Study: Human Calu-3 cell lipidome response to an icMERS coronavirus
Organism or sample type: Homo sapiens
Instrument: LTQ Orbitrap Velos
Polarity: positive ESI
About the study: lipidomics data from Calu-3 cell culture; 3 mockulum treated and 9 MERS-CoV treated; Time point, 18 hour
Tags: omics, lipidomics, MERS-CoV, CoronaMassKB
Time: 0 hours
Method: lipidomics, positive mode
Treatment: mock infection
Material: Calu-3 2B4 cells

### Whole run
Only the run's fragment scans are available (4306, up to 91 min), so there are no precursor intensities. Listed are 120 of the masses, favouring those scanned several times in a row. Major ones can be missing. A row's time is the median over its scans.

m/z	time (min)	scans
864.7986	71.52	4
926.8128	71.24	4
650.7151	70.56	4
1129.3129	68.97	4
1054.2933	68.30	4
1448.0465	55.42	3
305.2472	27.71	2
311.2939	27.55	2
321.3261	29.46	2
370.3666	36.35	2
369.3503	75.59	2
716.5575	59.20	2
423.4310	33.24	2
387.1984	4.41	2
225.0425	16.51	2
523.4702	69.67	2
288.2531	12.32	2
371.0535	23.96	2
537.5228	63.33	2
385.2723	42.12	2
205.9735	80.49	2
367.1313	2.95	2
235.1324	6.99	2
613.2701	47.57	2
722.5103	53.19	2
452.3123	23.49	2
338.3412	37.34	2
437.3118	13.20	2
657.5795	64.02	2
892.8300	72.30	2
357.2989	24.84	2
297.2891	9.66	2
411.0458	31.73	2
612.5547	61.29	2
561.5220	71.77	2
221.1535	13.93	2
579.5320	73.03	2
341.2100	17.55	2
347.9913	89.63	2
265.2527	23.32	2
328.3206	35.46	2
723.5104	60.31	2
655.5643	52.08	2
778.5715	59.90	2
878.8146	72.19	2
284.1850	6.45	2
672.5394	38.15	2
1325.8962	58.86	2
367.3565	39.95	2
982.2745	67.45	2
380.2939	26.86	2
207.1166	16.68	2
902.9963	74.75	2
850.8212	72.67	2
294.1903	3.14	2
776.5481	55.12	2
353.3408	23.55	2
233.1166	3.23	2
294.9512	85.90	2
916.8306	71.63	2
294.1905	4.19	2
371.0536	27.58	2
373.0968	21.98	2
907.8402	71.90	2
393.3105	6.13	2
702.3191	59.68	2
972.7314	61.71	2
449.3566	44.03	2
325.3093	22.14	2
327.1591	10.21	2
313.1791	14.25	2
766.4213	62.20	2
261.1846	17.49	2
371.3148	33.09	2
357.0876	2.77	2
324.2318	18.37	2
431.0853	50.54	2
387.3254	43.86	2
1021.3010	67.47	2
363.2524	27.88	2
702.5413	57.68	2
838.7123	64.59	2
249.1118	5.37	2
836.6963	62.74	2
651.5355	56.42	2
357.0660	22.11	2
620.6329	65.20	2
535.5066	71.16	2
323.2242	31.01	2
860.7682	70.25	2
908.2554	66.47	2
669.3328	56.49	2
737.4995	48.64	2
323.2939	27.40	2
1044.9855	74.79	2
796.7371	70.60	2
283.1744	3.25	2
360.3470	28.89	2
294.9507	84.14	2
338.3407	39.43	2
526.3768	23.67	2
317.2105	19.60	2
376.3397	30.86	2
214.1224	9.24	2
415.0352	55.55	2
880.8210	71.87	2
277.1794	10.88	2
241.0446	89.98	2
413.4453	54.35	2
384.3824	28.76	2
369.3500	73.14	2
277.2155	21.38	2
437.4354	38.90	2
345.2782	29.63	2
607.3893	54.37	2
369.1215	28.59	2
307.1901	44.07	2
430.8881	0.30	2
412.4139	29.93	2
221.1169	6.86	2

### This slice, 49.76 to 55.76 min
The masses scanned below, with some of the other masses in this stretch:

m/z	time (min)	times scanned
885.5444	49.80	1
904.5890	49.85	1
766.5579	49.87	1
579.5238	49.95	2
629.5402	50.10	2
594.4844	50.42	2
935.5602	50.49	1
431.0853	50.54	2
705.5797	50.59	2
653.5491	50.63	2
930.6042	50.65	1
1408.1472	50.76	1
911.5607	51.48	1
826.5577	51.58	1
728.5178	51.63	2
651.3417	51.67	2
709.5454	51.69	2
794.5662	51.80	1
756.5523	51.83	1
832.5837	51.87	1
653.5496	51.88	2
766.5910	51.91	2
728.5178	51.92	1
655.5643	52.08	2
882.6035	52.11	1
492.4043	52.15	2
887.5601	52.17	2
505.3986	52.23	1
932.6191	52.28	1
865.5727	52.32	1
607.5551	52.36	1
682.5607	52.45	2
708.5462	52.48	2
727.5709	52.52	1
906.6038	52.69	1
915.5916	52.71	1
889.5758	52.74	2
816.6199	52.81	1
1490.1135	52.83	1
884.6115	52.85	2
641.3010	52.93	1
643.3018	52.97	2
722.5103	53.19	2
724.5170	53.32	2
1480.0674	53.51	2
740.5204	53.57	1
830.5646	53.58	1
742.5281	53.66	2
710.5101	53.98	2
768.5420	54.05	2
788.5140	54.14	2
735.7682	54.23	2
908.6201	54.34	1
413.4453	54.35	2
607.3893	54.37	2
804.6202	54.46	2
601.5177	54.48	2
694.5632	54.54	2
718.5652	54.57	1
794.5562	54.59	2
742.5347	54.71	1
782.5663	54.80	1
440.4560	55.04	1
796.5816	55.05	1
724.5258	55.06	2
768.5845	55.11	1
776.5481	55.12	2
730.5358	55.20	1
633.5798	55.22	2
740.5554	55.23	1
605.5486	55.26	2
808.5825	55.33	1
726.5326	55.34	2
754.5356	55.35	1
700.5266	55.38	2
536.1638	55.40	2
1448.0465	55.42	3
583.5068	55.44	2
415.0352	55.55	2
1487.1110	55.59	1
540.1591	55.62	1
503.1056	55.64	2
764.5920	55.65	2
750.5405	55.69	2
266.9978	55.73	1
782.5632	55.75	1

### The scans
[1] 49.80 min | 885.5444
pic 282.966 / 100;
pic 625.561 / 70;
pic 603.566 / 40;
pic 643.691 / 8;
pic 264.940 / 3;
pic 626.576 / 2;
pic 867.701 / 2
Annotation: The ion is C45H83NaO13P+. This scan alone may not settle the call.

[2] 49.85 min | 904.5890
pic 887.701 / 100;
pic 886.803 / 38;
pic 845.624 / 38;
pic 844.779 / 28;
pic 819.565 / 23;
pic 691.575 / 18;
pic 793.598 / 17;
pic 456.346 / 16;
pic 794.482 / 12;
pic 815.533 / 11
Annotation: Best ion formula, uncertain: C47H87NO13P+.

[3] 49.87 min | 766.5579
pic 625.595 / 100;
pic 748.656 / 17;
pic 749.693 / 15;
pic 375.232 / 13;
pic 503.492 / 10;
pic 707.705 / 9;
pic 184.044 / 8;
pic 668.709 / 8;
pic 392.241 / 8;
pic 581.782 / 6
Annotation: Best ion formula, uncertain: C40H81NO10P+. This scan alone may not settle the call.

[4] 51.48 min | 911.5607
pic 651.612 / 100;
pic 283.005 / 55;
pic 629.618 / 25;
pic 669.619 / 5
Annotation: Best ion formula, uncertain: C47H85NaO13P+. This scan alone may not settle the call.

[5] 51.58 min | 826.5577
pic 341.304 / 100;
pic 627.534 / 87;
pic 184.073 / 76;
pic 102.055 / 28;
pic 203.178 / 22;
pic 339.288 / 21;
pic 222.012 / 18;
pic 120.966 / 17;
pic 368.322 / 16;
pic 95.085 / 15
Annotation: C45H81NO10P+; most likely C45H80NO10P as [M+H]+. No structure assigned. Confidence 0.84.
Structure candidates for C45H80NO10P [M+H]+, most likely first: CCCCCC=CCC=CCC=CCC=CCCCC(=O)OC(COC(=O)CCCCCCCCCCCCCCCCC)COP(=O)(O)OCCNCC(=O)O: 14%; none of these: 86%
Peaks: m/z 95.085 C7H11+; m/z 102.055 C4H8NO2+; m/z 184.073 C5H15NO4P+; m/z 203.178 C15H23+; m/z 339.288 C21H39O3+; m/z 341.304 C21H41O3+; m/z 627.534 C41H71O4+

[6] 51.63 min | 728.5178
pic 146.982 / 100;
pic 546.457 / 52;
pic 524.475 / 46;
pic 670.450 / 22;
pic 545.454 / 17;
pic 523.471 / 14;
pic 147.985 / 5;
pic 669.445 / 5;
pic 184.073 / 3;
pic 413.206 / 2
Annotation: C38H76NNaO8P+; most likely C38H76NO8P as [M+Na]+. No structure assigned. Confidence 0.86. Class: Glycerophospholipids.
Peaks: m/z 146.982 C2H5NaO4P+; m/z 669.445 C35H67NaO8P+

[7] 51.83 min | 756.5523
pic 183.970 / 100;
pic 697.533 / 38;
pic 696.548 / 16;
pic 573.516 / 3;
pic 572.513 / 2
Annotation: Best ion formula, uncertain: C42H79NO8P+. This scan alone may not settle the call. Much of the strong signal is not assigned to this ion.

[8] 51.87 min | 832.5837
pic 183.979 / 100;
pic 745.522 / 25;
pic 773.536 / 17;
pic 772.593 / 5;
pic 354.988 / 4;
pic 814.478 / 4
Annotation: A weak lead: PC 40:7, C48H82NO8P, [M+H]+. This scan alone may not settle the call. Confidence 0.66.
Peaks: m/z 773.536 C45H76NO7P+•

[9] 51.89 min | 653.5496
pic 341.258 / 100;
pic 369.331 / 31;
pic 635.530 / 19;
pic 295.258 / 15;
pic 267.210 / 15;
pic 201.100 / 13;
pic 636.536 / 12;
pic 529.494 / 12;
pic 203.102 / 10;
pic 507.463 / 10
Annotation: The ion is C43H73O4+. This scan alone may not settle the call.

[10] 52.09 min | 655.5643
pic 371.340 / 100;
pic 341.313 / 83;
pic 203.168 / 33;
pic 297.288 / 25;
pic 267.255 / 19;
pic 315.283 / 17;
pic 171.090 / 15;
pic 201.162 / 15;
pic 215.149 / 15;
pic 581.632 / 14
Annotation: The ion is C43H75O4+. This scan alone may not settle the call.

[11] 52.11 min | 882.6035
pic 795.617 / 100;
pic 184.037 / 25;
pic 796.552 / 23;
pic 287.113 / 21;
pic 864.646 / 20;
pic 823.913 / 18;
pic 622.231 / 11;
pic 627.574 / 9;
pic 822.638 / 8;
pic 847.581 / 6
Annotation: The ion is C45H89NO13P+. Another ion of the same compound would help confirm this.

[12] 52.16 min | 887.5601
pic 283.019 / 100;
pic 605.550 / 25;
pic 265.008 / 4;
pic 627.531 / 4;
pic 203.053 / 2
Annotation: C45H85NaO13P+; most likely C45H85O13P as [M+Na]+. No structure assigned. Confidence 0.99. Class: Glycerophospholipids.
Peaks: m/z 265.008 C6H11NaO8P+; m/z 283.019 C6H13NaO9P+

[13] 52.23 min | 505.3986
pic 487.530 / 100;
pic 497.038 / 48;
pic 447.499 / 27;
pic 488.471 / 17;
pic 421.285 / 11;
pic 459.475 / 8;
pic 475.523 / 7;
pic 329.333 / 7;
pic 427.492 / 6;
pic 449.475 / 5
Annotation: Best ion formula, uncertain: C30H53N2O4+. This scan alone may not settle the call.

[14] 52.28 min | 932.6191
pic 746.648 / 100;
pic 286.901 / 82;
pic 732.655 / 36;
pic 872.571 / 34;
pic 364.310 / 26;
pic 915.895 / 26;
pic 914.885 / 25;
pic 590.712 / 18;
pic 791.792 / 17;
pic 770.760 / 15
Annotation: Best ion formula, uncertain: C49H91NO13P+.

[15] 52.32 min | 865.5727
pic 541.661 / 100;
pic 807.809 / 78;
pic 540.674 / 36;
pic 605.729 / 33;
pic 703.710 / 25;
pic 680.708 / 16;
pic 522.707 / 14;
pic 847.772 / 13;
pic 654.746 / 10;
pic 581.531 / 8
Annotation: Best ion formula, uncertain: C45H86O13P+. Another ion of the same compound would help confirm this. Much of the strong signal is not assigned to this ion.

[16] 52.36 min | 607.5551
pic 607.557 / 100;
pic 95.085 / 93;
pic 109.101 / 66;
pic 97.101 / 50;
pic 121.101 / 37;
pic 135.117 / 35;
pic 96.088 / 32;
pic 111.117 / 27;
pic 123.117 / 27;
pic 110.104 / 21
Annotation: Best ion formula, uncertain: C39H73O4+.

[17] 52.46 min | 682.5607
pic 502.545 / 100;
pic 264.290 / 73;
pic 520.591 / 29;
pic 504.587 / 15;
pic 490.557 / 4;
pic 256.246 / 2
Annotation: Reads as inorganic or metal-containing ion. Confidence 0.80.

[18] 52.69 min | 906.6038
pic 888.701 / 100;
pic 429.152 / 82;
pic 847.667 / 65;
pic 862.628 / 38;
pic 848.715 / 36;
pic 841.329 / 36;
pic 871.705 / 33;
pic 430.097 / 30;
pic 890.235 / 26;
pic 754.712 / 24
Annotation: Best ion formula, uncertain: C47H89NO13P+. This scan alone may not settle the call. Much of the strong signal is not assigned to this ion.

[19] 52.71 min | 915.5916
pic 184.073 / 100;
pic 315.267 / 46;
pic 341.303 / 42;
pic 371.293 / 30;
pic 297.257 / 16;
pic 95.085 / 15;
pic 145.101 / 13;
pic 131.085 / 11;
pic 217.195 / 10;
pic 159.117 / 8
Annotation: Small ions: 159.117 C12H15+, 145.101 C11H13+, 131.085 C10H11+, 95.085 C7H11+.

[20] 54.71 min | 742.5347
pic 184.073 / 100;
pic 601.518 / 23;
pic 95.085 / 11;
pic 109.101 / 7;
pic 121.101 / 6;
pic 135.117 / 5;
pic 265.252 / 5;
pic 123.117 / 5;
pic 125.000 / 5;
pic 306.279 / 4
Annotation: The ion is C41H77NO8P+. Confidence 1.00. Class: Glycerophospholipids.
Peaks: m/z 95.085 C7H11+; m/z 109.101 C8H13+; m/z 121.101 C9H13+; m/z 123.117 C9H15+; m/z 125.000 C2H6O4P+; m/z 135.117 C10H15+; m/z 184.073 C5H15NO4P+; m/z 265.252 C18H33O+; m/z 306.279 C20H36NO+; m/z 601.518 C39H69O4+

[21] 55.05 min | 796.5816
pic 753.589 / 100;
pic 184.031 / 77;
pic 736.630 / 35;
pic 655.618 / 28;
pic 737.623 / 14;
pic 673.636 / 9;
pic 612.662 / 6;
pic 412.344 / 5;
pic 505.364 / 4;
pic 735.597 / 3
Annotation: Best ion formula, uncertain: C45H83NO8P+. This scan alone may not settle the call. Much of the strong signal is not assigned to this ion.

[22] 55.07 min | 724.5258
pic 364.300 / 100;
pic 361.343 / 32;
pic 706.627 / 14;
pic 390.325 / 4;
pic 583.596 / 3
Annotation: Best ion formula, uncertain: C41H75NO7P+. Confidence 0.79.
Peaks: m/z 364.300 C26H38N+

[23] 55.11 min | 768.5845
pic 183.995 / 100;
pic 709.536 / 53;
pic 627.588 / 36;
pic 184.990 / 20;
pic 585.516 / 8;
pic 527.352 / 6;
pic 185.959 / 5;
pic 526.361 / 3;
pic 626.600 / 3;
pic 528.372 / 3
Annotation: A weak lead: PC 36:2, C44H84NO8P, [M+H-H2O]+. This scan alone may not settle the call. Confidence 0.61.
Peaks: m/z 709.536 C41H76NO6P+•

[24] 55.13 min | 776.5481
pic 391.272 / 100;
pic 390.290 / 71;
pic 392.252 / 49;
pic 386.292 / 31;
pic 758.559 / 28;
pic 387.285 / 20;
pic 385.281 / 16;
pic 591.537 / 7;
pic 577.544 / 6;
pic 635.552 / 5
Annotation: Best ion formula, uncertain: C45H77NO7P+. The selected precursor is its M+2 isotope peak. Confidence 0.80.

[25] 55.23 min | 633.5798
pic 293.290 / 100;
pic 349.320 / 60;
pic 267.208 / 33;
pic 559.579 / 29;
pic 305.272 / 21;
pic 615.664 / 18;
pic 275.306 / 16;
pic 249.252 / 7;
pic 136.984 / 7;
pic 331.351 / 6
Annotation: Best ion formula, uncertain: C41H77O4+.

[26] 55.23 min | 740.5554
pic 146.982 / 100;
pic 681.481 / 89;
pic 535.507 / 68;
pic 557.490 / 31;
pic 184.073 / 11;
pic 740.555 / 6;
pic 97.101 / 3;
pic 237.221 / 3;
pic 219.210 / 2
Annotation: A weak lead: PC O-32:1, C40H80NO7P, [M+Na]+. Confidence 0.55.
Peaks: m/z 146.982 C2H5NaO4P+; m/z 681.481 C37H71NaO7P+; m/z 740.555 C40H80NNaO7P+ precursor

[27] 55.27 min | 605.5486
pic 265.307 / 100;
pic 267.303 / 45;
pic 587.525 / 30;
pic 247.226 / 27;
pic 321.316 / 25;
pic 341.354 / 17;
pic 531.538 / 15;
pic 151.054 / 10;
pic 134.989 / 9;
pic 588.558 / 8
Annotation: The ion is C39H73O4+. This scan alone may not settle the call.

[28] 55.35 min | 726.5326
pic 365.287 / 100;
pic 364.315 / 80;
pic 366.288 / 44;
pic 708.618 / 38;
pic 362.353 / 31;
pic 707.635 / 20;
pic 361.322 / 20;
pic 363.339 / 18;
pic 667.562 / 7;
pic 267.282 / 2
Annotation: Best ion formula, uncertain: C41H75NO7P+. The selected precursor is its M+2 isotope peak.

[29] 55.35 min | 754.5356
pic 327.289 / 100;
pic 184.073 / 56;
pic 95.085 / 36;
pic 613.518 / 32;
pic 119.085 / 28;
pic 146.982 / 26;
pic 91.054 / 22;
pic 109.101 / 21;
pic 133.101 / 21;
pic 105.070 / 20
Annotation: The ion is C42H77NO8P+. Confidence 1.00. Class: Glycerophospholipids.
Peaks: m/z 91.054 C7H7+; m/z 95.085 C7H11+; m/z 105.070 C8H9+; m/z 109.101 C8H13+; m/z 119.085 C9H11+; m/z 133.101 C10H13+; m/z 184.073 C5H15NO4P+; m/z 327.289 C20H39O3+; m/z 613.518 C40H69O4+

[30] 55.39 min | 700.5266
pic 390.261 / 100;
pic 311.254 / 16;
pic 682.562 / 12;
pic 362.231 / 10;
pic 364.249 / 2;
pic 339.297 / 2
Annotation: Best ion formula, uncertain: C39H75NO7P+.

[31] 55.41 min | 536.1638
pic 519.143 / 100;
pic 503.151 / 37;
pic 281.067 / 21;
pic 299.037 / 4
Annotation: Reads as siloxane background ion. This scan alone may not settle the call. Confidence 0.93.

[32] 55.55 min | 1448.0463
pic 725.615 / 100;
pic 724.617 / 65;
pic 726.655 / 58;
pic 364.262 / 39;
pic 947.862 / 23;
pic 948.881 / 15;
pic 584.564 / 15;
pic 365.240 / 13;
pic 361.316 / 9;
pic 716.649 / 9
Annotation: Best ion formula, uncertain: C82H149N2O14P2+. Another ion of the same compound would help confirm this. Much of the strong signal is not assigned to this ion.

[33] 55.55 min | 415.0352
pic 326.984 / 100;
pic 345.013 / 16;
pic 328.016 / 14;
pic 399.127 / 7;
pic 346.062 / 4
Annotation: Reads as inorganic or metal-containing ion. This scan alone may not settle the call. Confidence 0.78.

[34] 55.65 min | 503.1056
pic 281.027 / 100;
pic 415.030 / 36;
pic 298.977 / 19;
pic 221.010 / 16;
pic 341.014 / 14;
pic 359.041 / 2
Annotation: Reads as siloxane background ion. This scan alone may not settle the call. Confidence 0.93.

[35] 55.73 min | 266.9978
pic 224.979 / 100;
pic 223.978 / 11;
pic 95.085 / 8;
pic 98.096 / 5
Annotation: Reads as inorganic or metal-containing ion. This scan alone may not settle the call. Confidence 0.78.

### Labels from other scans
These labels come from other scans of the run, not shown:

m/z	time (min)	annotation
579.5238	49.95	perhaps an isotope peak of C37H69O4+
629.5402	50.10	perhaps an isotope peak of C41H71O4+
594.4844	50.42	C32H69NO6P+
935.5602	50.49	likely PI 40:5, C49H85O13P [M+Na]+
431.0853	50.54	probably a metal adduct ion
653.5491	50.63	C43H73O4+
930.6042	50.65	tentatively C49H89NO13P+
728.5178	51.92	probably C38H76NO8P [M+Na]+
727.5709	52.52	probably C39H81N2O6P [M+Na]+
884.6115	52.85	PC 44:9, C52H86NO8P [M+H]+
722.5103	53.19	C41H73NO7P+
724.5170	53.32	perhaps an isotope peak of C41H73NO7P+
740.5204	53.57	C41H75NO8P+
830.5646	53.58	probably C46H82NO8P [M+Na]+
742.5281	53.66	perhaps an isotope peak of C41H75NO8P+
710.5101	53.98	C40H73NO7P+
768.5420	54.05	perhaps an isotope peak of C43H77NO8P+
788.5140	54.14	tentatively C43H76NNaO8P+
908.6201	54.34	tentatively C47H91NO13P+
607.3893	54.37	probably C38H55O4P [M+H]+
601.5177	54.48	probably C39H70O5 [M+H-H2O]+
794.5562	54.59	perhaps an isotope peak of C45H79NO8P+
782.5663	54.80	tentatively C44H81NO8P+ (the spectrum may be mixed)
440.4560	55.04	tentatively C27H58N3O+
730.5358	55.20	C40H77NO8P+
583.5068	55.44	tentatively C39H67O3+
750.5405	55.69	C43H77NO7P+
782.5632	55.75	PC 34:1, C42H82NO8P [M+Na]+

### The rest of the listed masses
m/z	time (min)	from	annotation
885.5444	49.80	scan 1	probably C45H83NaO13P+
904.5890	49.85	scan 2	tentatively C47H87NO13P+
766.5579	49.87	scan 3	tentatively C40H81NO10P+
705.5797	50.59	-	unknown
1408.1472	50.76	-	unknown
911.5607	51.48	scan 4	tentatively C47H85NaO13P+
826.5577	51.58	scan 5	probably C45H80NO10P [M+H]+
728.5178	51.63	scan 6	probably C38H76NO8P [M+Na]+
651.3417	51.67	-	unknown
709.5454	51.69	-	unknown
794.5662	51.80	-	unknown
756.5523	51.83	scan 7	tentatively C42H79NO8P+ (the spectrum may be mixed)
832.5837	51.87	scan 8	tentatively PC 40:7, C48H82NO8P [M+H]+
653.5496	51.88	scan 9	probably C43H73O4+
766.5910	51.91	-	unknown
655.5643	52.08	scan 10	probably C43H75O4+
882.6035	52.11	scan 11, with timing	probably [M+NH4]+ of the molecule that gives 887.5601 (C45H85O13P)
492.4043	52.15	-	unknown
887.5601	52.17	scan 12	probably C45H85O13P [M+Na]+
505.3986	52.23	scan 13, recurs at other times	tentatively C30H53N2O4+ (perhaps background, or a peak's tail)
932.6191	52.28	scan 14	tentatively C49H91NO13P+
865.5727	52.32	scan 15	tentatively C45H86O13P+ (the spectrum may be mixed)
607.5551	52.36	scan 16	perhaps an isotope peak of C39H73O4+
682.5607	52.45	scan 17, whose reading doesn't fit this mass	unknown
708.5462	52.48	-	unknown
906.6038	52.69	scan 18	tentatively C47H89NO13P+ (the spectrum may be mixed)
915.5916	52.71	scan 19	unknown
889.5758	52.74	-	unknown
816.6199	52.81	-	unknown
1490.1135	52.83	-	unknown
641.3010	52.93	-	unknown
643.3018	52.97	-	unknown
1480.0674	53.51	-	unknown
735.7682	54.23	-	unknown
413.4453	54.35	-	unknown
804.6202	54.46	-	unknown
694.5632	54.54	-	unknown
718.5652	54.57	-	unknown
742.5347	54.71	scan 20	C41H77NO8P+
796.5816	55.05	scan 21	tentatively C45H83NO8P+ (the spectrum may be mixed)
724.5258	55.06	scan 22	tentatively C41H75NO7P+
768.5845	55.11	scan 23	tentatively PC 36:2, C44H84NO8P [M+H-H2O]+
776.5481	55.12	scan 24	perhaps an isotope peak of C45H77NO7P+
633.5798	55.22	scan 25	tentatively C41H77O4+
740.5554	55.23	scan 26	tentatively PC O-32:1, C40H80NO7P [M+Na]+
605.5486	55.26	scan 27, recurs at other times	probably C39H73O4+ (perhaps background, or a peak's tail)
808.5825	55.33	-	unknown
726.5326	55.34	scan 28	perhaps an isotope peak of C41H75NO7P+
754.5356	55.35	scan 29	C42H77NO8P+
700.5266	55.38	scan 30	tentatively C39H75NO7P+
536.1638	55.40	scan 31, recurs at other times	probably a siloxane background ion (perhaps background, or a peak's tail)
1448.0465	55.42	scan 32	tentatively C82H149N2O14P2+ (the spectrum may be mixed)
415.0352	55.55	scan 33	probably an inorganic or metal-containing ion
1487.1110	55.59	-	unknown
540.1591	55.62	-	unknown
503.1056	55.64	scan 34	probably a siloxane background ion
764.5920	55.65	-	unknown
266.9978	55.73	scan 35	probably an inorganic or metal-containing ion

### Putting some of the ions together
- At 52.17 min, 2 masses probably come from one molecule, C45H85O13P: 887.5601 [M+Na]+ and 882.6035 [M+NH4]+.